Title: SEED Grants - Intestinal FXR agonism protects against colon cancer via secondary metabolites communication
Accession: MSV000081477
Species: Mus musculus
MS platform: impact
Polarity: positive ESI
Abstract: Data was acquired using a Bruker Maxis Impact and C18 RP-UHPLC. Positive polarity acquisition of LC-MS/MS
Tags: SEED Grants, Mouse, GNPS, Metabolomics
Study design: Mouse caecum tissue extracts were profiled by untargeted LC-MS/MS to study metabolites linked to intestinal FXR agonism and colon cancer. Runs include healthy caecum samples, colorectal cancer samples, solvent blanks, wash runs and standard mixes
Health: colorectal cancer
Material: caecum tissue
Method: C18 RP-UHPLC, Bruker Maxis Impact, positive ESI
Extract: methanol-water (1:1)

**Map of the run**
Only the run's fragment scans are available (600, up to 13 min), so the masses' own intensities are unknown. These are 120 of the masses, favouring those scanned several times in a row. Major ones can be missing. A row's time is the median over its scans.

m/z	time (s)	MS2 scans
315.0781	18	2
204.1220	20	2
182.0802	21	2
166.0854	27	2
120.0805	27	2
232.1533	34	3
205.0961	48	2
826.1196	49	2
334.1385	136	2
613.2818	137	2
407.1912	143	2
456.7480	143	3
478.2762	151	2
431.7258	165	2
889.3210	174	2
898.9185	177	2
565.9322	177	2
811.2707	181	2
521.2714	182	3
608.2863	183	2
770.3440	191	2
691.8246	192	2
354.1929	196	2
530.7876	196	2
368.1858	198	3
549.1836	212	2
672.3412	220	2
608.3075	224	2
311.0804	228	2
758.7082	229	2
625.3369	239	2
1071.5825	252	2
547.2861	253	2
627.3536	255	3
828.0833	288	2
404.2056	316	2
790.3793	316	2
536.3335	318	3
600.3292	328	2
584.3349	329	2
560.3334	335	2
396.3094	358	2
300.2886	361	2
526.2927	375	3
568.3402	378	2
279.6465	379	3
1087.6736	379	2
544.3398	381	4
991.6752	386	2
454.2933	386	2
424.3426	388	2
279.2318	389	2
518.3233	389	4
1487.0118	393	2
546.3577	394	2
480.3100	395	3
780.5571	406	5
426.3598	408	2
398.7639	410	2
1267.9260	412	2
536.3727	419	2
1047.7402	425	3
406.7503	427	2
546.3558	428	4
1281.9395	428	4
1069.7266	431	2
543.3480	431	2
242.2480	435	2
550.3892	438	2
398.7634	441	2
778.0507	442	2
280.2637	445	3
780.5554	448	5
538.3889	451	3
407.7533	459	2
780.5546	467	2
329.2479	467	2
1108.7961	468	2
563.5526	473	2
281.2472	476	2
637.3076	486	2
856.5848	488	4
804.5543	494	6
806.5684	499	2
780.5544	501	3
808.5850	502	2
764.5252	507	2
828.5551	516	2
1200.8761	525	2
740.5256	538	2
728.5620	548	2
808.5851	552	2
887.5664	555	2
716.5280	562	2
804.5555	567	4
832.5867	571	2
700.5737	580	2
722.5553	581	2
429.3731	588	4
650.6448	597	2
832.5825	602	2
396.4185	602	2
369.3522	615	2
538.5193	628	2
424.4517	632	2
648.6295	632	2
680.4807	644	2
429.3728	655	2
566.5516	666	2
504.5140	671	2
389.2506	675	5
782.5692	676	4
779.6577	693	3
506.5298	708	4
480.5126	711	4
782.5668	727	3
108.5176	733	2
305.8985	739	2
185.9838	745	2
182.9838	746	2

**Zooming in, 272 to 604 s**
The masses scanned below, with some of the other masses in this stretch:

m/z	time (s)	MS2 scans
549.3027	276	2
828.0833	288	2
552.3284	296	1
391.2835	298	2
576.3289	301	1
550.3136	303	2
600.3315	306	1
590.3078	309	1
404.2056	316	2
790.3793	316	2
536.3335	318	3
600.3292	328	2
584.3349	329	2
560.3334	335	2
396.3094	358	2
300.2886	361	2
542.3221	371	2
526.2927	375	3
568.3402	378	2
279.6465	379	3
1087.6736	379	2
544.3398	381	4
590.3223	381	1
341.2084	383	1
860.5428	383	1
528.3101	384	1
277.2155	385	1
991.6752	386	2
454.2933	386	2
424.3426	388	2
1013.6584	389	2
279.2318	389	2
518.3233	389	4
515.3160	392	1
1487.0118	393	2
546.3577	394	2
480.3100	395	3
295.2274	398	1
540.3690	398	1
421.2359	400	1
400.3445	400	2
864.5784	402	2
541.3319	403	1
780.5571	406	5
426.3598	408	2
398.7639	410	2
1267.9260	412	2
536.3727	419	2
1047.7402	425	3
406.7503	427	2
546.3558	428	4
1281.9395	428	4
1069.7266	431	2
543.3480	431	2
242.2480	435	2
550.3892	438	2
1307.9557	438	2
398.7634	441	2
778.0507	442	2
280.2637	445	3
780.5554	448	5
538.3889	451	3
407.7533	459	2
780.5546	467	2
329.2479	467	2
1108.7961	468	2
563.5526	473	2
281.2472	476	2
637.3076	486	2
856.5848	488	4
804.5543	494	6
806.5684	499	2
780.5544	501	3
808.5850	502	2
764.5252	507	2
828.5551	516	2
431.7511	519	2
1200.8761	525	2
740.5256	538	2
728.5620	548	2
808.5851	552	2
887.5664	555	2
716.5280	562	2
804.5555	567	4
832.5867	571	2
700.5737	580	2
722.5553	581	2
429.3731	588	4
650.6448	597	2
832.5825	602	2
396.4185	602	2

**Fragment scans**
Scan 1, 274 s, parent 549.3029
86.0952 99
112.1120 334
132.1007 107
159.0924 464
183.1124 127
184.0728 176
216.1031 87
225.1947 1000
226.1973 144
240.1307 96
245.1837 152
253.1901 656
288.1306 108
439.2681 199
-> Mass differences fit C12H20O10 to 225.1947. Fragments with one fitting formula: 112.1120 C7H14N+, 86.0952 C5H12N+.

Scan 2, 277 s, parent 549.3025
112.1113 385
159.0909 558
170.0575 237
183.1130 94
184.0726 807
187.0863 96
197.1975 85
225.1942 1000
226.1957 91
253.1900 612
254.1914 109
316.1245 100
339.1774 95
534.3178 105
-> Mass differences fit C12H20O10 to 225.1942. Fragments with one fitting formula: 112.1113 C7H14N+.

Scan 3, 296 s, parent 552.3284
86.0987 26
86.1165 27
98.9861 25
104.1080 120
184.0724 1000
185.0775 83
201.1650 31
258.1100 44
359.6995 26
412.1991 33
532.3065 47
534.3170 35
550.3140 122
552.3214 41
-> Tentatively the lipid LPC 18:2;O2 (C26H50NO9P, [M+H]+).
Fragment ions: 104.1080 = C5H14NO+

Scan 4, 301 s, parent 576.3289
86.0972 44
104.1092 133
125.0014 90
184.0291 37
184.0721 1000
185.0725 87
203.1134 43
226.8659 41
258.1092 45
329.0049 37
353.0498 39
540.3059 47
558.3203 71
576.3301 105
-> Likely formula C28H50NO9P ([M+H]+, ion C28H51NO9P+).
Fragment ions: 86.0972 = C5H12N+ | 540.3059 = C28H47NO7P+ loss of 2 H2O | 558.3203 = C28H49NO8P+ loss of H2O | 576.3301 = C28H51NO9P+ precursor

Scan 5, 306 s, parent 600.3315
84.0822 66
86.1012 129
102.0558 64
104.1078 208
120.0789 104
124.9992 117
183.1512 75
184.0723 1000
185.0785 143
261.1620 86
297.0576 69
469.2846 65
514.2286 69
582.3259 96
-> Tentative composition C30H51NO9P+.
Fragment ions: 84.0822 = C5H10N+ | 102.0558 = C4H8NO2+ | 104.1078 = C5H14NO+ | 120.0789 = C8H10N+ | 124.9992 = C2H6O4P+ | 469.2846 = C29H42O3P+

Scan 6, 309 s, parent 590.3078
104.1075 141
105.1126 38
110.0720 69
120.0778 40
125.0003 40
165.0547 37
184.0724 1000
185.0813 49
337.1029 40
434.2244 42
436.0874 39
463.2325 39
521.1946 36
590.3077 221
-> Tentative composition C28H49NO10P+.
Candidates for C28H50NO11P [M+H-H2O]+, with the chance of each: 2-(prostaglandin G2)-glycero-3-phosphocholine, CCCCCC(C=CC1C2CC(OO2)C1CC=CCCCC(=O)OC(CO)COP(=O)([O-])OCC[N+](C)(C)C)OO 15% | not listed 85%
Fragment ions: 104.1075 = C5H14NO+ | 125.0003 = C2H6O4P+ | 185.0813 = C9H13O4+ | 337.1029 = C13H22O8P+ | 590.3077 = C28H49NO10P+ precursor

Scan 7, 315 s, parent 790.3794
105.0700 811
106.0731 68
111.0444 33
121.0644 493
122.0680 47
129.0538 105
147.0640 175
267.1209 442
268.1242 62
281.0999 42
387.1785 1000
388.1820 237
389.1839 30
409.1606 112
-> Tentative composition C44H56NO12+. This ion alone may not settle the call.
Fragment ions: 105.0700 = C8H9+ | 121.0644 = C8H9O+ | 129.0538 = C6H9O3+ | 147.0640 = C6H11O4+ | 267.1209 = C14H19O5+ | 281.0999 = C14H17O6+ | 387.1785 = C22H27O6+

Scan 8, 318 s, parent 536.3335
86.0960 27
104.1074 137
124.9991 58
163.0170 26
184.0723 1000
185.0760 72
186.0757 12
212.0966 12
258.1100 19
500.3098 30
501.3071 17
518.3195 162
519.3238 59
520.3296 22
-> Probably PC 18:1, C26H50NO8P, as [M+H]+.
Fragment ions: 104.1074 = C5H14NO+ | 124.9991 = C2H6O4P+ | 518.3195 = C26H49NO7P+ loss of H2O

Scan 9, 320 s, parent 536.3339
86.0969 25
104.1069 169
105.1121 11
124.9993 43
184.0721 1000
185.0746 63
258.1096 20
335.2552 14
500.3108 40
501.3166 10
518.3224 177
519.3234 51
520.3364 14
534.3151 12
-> Probably PC 18:1, C26H50NO8P, as [M+H]+.
Fragment ions: 104.1069 = C5H14NO+ | 124.9993 = C2H6O4P+ | 518.3224 = C26H49NO7P+ loss of H2O

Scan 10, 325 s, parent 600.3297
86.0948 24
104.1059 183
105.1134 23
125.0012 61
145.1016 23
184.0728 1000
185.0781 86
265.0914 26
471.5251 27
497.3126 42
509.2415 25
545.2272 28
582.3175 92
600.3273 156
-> Probably PC 22:5;O, C30H50NO9P, as [M+H]+.
Fragment ions: 104.1059 = C5H14NO+ | 125.0012 = C2H6O4P+ | 582.3175 = C30H49NO8P+ loss of H2O | 600.3273 = C30H51NO9P+ precursor

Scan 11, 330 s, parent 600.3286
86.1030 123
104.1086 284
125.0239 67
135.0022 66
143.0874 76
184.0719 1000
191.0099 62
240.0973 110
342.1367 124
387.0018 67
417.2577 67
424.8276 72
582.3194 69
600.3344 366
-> Tentative composition C30H51NO9P+. Likely class: Glycerophospholipids.
Fragment ions: 104.1086 = C5H14NO+ | 125.0239 = C6H5O3+ | 191.0099 = C6H8O5P+ | 240.0973 = C8H19NO5P+ | 582.3194 = C30H49NO8P+ loss of H2O | 600.3344 = C30H51NO9P+ precursor

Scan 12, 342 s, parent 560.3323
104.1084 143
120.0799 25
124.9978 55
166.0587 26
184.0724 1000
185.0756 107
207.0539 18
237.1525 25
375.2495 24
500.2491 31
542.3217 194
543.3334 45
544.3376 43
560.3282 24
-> Likely formula C28H50NO8P ([M+H]+, ion C28H51NO8P+).
Fragment ions: 104.1084 = C5H14NO+ | 124.9978 = C2H6O4P+ | 542.3217 = C28H49NO7P+ loss of H2O | 560.3282 = C28H51NO8P+ precursor

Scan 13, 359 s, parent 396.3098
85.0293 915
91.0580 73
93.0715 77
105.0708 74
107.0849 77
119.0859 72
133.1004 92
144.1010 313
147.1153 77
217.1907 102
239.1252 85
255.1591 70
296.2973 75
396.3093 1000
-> Tentative composition C23H42NO4+.
Fragment ions: 85.0293 = C4H5O2+ | 93.0715 = C7H9+ | 105.0708 = C8H9+ | 107.0849 = C8H11+ | 119.0859 = C9H11+ | 133.1004 = C10H13+ | 144.1010 = C7H14NO2+ | 147.1153 = C11H15+ | 239.1252 = C13H19O4+ | 255.1591 = C14H23O4+ | 296.2973 = C19H38NO+ | 396.3093 = C23H42NO4+ precursor

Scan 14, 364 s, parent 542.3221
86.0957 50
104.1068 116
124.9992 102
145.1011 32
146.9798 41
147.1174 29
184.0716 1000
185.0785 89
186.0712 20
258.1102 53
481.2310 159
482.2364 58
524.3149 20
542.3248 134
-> Probably LPC 20:5, C28H48NO7P, as [M+H]+.
Fragment ions: 86.0957 = C5H12N+ | 104.1068 = C5H14NO+ | 124.9992 = C2H6O4P+ | 185.0785 = C9H13O4+ | 542.3248 = C28H49NO7P+ precursor

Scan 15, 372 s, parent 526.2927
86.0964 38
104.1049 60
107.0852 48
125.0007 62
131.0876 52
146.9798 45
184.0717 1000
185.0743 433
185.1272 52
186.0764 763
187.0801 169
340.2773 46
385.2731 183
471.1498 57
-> Composition C27H45NO7P+; not identified further. This scan alone may not settle the call.
Fragment ions: 104.1049 = C5H14NO+ | 107.0852 = C8H11+ | 125.0007 = C2H6O4P+ | 186.0764 = C8H12NO4+ | 385.2731 = C25H37O3+

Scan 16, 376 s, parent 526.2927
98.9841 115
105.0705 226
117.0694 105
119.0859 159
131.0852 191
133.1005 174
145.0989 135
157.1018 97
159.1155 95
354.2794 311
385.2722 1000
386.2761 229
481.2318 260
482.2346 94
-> Tentative composition C27H45NO7P+.
Fragment ions: 98.9841 = H4O4P+ | 105.0705 = C8H9+ | 117.0694 = C9H9+ | 119.0859 = C9H11+ | 131.0852 = C10H11+ | 133.1005 = C10H13+ | 157.1018 = C12H13+ | 159.1155 = C12H15+ | 385.2722 = C25H37O3+ | 481.2318 = C25H38O7P+ loss of C2H7N

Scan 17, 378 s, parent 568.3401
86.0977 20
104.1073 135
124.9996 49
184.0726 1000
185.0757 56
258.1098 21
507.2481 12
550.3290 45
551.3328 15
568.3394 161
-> Fragments are those of a lysophosphatidylcholine. Mass fits LPC 22:6, C30H50NO7P, as [M+H]+. Double-bond position and branching are not determined.
Fragment ions: 104.1073 = C5H14NO+ | 124.9996 = C2H6O4P+ | 550.3290 = C30H49NO6P+ loss of H2O | 568.3394 = C30H51NO7P+ precursor

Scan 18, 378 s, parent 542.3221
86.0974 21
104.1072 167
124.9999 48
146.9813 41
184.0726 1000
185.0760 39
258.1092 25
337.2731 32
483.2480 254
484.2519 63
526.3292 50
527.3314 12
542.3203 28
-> Tentative composition C26H50NNaO7P+. Likely class: Glycerophospholipids.
Fragment ions: 104.1072 = C5H14NO+ | 146.9813 = C2H5NaO4P+ | 483.2480 = C23H41NaO7P+ loss of C3H9N | 542.3203 = C26H50NNaO7P+ precursor

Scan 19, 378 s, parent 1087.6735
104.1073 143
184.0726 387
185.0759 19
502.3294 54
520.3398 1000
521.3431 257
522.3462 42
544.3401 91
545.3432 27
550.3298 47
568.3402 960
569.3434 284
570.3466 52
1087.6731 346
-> Composition C56H101N2O14P2+; not identified further. This scan alone may not settle the call. Some main peaks are unassigned, so the spectrum may be mixed.

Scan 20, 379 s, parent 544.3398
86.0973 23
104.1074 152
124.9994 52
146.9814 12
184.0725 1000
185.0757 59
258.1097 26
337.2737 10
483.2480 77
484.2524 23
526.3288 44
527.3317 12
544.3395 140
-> Level 3: LPC 20:4 | C28H50NO7P | [M+H]+. The chain is known only by its carbons and double bonds.
Fragment ions: 104.1074 = C5H14NO+ | 124.9994 = C2H6O4P+ | 526.3288 = C28H49NO6P+ loss of H2O | 544.3395 = C28H51NO7P+ precursor

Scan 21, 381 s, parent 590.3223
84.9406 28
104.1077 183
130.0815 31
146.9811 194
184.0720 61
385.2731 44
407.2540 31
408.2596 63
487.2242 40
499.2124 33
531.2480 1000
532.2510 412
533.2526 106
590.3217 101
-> Elutes with scan 17, and the two masses fit one molecule, C30H50NO7P, as [M+H]+ there and [M+Na]+ here. Tentatively the lipid LPC 22:6 (C30H50NO7P, [M+Na]+).
Fragment ions: 104.1077 = C5H14NO+ | 146.9811 = C2H5NaO4P+ | 408.2596 = C21H40NNaO3P+ | 487.2242 = C25H37NaO6P+ | 531.2480 = C27H41NaO7P+ loss of C3H9N | 590.3217 = C30H50NNaO7P+ precursor

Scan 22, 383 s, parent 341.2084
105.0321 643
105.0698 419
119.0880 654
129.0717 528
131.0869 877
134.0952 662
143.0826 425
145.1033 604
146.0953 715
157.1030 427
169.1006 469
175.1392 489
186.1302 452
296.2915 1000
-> Tentative composition C20H30NaO3+. This ion alone may not settle the call. Some main peaks are unassigned, so the spectrum may be mixed.

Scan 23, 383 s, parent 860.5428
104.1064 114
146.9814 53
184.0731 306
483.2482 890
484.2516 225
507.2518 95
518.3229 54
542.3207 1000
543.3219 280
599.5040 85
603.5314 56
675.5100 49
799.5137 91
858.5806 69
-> Likely formula C48H78NO10P ([M+H]+, ion C48H79NO10P+). This scan alone may not settle the call.
Fragment ions: 104.1064 = C5H14NO+ | 483.2482 = C25H40O7P+ | 507.2518 = C27H40O7P+ | 542.3207 = C28H49NO7P+ | 599.5040 = C39H67O4+

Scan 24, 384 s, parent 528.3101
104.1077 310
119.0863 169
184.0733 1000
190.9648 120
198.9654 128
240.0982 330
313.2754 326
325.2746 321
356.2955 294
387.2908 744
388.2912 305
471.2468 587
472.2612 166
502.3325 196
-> Tentative composition C27H47NO7P+.
Fragment ions: 104.1077 = C5H14NO+ | 119.0863 = C9H11+ | 240.0982 = C8H19NO5P+ | 313.2754 = C19H37O3+ | 325.2746 = C20H37O3+ | 356.2955 = C24H38NO+ | 387.2908 = C25H39O3+ | 471.2468 = C24H40O7P+ loss of C3H7N

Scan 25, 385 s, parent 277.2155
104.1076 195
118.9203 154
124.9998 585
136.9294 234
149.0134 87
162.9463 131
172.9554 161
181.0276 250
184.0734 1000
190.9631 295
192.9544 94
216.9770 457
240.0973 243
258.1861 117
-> Fragments with one fitting formula: 104.1076 C5H14NO+.

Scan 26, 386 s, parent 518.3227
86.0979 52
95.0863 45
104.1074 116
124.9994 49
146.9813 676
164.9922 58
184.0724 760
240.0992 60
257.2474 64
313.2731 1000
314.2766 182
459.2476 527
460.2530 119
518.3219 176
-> Probably LPC 16:0, C24H50NO7P, as [M+Na]+.
Fragment ions: 86.0979 = C5H12N+ | 95.0863 = C7H11+ | 104.1074 = C5H14NO+ | 146.9813 = C2H5NaO4P+ | 164.9922 = C2H7NaO5P+ | 257.2474 = C16H33O2+ | 313.2731 = C19H37O3+ | 459.2476 = C21H41NaO7P+ loss of C3H9N | 518.3219 = C24H50NNaO7P+ precursor

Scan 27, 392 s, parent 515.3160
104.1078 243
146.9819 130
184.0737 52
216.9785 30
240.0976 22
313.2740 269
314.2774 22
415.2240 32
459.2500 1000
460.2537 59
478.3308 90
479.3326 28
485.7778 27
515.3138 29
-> Mass differences fit C4H8 to 459.2500. Fragments with one fitting formula: 104.1078 C5H14NO+.

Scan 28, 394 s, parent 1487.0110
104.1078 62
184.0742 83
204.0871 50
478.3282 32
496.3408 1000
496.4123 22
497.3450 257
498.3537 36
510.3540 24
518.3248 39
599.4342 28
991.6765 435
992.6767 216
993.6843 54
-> Likely formula C38H70O13 ([2M+NH4]+, ion C76H144NO26+). This ion alone may not settle the call.
Fragment ions: 104.1078 = C5H14NO+ | 204.0871 = C8H14NO5+ | 496.3408 = C31H46NO4+ | 991.6765 = C49H99O19+ | 993.6843 = C49H101O19+

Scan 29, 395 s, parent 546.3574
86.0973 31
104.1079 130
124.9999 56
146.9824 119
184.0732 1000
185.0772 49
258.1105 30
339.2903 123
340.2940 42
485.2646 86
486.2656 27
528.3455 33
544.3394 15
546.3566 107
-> Probably LPC 20:3, C28H52NO7P, as [M+H]+.
Fragment ions: 104.1079 = C5H14NO+ | 124.9999 = C2H6O4P+ | 146.9824 = C4H4O4P+ | 339.2903 = C21H39O3+ | 546.3566 = C28H53NO7P+ precursor

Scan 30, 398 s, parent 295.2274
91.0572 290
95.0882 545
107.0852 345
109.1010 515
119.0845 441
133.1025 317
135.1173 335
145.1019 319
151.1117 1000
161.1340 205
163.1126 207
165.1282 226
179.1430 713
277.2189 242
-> Likely formula C18H30O3 ([M+H]+, ion C18H31O3+).
Fragment ions: 107.0852 = C8H11+ | 109.1010 = C8H13+ | 119.0845 = C9H11+ | 133.1025 = C10H13+ | 135.1173 = C10H15+ | 145.1019 = C11H13+ | 151.1117 = C10H15O+ | 161.1340 = C12H17+ | 163.1126 = C11H15O+ | 165.1282 = C11H17O+ | 179.1430 = C12H19O+ | 277.2189 = C18H29O2+ loss of H2O

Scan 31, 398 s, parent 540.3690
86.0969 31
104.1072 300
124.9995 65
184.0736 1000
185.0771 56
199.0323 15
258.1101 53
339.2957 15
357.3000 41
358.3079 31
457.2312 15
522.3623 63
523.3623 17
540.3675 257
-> Likely formula C26H54NO8P ([M+H]+, ion C26H55NO8P+).
Fragment ions: 104.1072 = C5H14NO+ | 124.9995 = C2H6O4P+ | 357.3000 = C21H41O4+ | 540.3675 = C26H55NO8P+ precursor

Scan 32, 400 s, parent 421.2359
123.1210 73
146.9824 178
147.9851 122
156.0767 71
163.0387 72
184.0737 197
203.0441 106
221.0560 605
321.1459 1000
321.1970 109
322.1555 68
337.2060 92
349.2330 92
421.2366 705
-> Tentatively Tri(butoxyethyl)phosphate, CCCCOCCOP(=O)(OCCOCCCC)OCCOCCCC (C18H39O7P, [M+Na]+).
Candidates for C18H39O7P [M+Na]+, with the chance of each: Tri(butoxyethyl)phosphate, CCCCOCCOP(=O)(OCCOCCCC)OCCOCCCC 63% | not listed 37%
Fragment ions: 321.1459 = C12H27NaO6P+ | 421.2366 = C18H39NaO7P+ precursor

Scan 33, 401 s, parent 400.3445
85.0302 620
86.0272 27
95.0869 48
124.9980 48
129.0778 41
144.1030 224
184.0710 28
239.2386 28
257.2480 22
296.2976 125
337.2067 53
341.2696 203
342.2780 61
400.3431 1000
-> Composition C23H46NO4+; not identified further.

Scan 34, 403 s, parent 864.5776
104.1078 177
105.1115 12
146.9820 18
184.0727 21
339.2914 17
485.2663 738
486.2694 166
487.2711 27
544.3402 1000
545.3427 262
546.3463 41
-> Tentative composition C48H83NO10P+. This scan alone may not settle the call.
Fragment ions: 104.1078 = C5H14NO+ | 485.2663 = C25H42O7P+ | 544.3402 = C28H51NO7P+

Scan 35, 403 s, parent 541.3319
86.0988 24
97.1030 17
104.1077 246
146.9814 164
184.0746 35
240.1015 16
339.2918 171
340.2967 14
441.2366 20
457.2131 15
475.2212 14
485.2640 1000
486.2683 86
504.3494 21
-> Mass differences fit C4H8 to 485.2640. Fragments with one fitting formula: 104.1077 C5H14NO+.

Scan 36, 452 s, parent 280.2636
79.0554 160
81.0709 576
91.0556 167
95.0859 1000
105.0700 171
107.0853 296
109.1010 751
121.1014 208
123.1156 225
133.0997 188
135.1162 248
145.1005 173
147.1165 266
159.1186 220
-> Tentative composition C18H34NO+.
Fragment ions: 79.0554 = C6H7+ | 81.0709 = C6H9+ | 91.0556 = C7H7+ | 95.0859 = C7H11+ | 105.0700 = C8H9+ | 107.0853 = C8H11+ | 109.1010 = C8H13+ | 121.1014 = C9H13+ | 123.1156 = C9H15+ | 133.0997 = C10H13+ | 135.1162 = C10H15+ | 145.1005 = C11H13+ | 147.1165 = C11H15+

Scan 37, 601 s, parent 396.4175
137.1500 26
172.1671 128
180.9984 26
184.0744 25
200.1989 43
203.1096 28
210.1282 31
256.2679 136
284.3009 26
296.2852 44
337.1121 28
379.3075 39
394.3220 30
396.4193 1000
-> Tentative composition C26H54NO+. This scan alone may not settle the call.

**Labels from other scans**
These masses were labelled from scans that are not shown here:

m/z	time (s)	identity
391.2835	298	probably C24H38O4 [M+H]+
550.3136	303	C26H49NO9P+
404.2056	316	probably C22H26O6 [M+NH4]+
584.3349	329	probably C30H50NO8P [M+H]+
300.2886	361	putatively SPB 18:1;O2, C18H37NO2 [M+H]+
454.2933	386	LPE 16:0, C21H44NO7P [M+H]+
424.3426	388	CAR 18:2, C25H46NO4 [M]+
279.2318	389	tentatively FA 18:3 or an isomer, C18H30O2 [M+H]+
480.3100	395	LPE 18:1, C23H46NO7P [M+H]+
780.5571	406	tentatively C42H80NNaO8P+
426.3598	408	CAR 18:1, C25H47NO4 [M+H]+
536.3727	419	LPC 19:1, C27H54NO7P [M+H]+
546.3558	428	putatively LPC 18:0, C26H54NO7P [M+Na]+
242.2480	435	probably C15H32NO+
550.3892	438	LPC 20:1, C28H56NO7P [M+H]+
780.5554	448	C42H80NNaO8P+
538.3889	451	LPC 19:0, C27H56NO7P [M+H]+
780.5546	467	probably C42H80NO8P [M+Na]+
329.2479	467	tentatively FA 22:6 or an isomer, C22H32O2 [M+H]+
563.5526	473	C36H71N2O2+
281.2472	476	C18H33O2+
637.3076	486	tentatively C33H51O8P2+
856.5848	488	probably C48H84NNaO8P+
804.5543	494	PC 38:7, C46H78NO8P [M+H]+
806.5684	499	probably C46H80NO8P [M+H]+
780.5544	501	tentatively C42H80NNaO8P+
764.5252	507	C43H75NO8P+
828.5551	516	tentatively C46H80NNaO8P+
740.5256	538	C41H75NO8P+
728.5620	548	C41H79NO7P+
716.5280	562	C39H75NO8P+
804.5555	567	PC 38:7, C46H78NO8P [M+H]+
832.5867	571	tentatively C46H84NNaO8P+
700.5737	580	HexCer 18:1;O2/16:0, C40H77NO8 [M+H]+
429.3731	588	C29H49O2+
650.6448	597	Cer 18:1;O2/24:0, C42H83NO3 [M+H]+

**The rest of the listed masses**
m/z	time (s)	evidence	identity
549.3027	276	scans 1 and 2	unassigned
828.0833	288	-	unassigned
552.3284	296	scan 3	tentatively LPC 18:2;O2, C26H50NO9P [M+H]+
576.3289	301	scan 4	probably C28H50NO9P [M+H]+
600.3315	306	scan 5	tentatively C30H51NO9P+
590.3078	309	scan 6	tentatively C28H49NO10P+
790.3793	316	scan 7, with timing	probably [2M+NH4]+ of the molecule that gives 404.2056 (C22H26O6)
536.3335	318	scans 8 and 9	likely PC 18:1, C26H50NO8P [M+H]+
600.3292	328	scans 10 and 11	likely PC 22:5;O, C30H50NO9P [M+H]+
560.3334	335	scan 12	probably C28H50NO8P [M+H]+
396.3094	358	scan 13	tentatively C23H42NO4+
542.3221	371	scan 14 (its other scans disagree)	likely LPC 20:5, C28H48NO7P [M+H]+
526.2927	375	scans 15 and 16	probably C27H45NO7P+
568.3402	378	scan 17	LPC 22:6, C30H50NO7P [M+H]+
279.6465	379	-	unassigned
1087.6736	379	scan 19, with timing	probably [2M+H]+ of the molecule that gives 544.3398 (LPC 20:4)
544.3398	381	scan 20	LPC 20:4, C28H50NO7P [M+H]+
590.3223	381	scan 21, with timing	probably [M+Na]+ of the molecule that gives 568.3402 (LPC 22:6)
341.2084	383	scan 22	tentatively C20H30NaO3+ (the spectrum may be mixed)
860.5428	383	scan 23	probably C48H78NO10P [M+H]+
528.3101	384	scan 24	tentatively C27H47NO7P+
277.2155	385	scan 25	unassigned
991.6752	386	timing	probably [2M+H]+ of the molecule that gives 518.3233 (likely LPC 16:0)
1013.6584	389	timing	probably [2M+Na]+ of the molecule that gives 518.3233 (likely LPC 16:0)
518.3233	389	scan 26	likely LPC 16:0, C24H50NO7P [M+Na]+
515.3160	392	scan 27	unassigned
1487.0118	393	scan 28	probably C38H70O13 [2M+NH4]+
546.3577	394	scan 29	likely LPC 20:3, C28H52NO7P [M+H]+
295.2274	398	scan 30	probably C18H30O3 [M+H]+
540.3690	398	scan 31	probably C26H54NO8P [M+H]+
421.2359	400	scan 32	tentatively Tri(butoxyethyl)phosphate, C18H39O7P [M+Na]+, usually a lab contaminant
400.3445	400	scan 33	probably C23H46NO4+
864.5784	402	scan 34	tentatively C48H83NO10P+
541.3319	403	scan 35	unassigned
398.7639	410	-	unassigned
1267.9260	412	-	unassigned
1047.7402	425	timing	probably [2M+H]+ of the molecule that gives 546.3558 (putatively LPC 18:0)
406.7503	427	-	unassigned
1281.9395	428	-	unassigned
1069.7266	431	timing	probably [2M+Na]+ of the molecule that gives 546.3558 (putatively LPC 18:0)
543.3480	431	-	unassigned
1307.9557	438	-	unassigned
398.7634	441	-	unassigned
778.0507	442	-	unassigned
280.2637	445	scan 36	tentatively C18H34NO+
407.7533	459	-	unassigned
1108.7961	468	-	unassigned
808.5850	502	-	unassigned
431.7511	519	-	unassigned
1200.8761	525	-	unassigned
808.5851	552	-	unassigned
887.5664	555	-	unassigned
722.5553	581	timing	probably [M+Na]+ of the molecule that gives 700.5737 (HexCer 18:1;O2/16:0)
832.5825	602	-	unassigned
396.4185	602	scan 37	tentatively C26H54NO+

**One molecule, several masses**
- At 316 s, 2 masses probably come from one molecule, C22H26O6: 404.2056 [M+NH4]+ and 790.3793 [2M+NH4]+.
- At 378 s, 2 masses probably come from one molecule, LPC 22:6 (C30H50NO7P): 568.3402 [M+H]+ and 590.3223 [M+Na]+.
- At 381 s, 2 masses probably come from one molecule, LPC 20:4 (C28H50NO7P): 544.3398 [M+H]+ and 1087.6736 [2M+H]+.
- At 389 s, 3 masses probably come from one molecule, likely LPC 16:0 (C24H50NO7P): 518.3233 [M+Na]+, 991.6752 [2M+H]+ and 1013.6584 [2M+Na]+.
- At 428 s, 3 masses probably come from one molecule, putatively LPC 18:0 (C26H54NO7P): 546.3558 [M+Na]+, 1047.7402 [2M+H]+ and 1069.7266 [2M+Na]+.
- At 580 s, 2 masses probably come from one molecule, HexCer 18:1;O2/16:0 (C40H77NO8): 700.5737 [M+H]+ and 722.5553 [M+Na]+.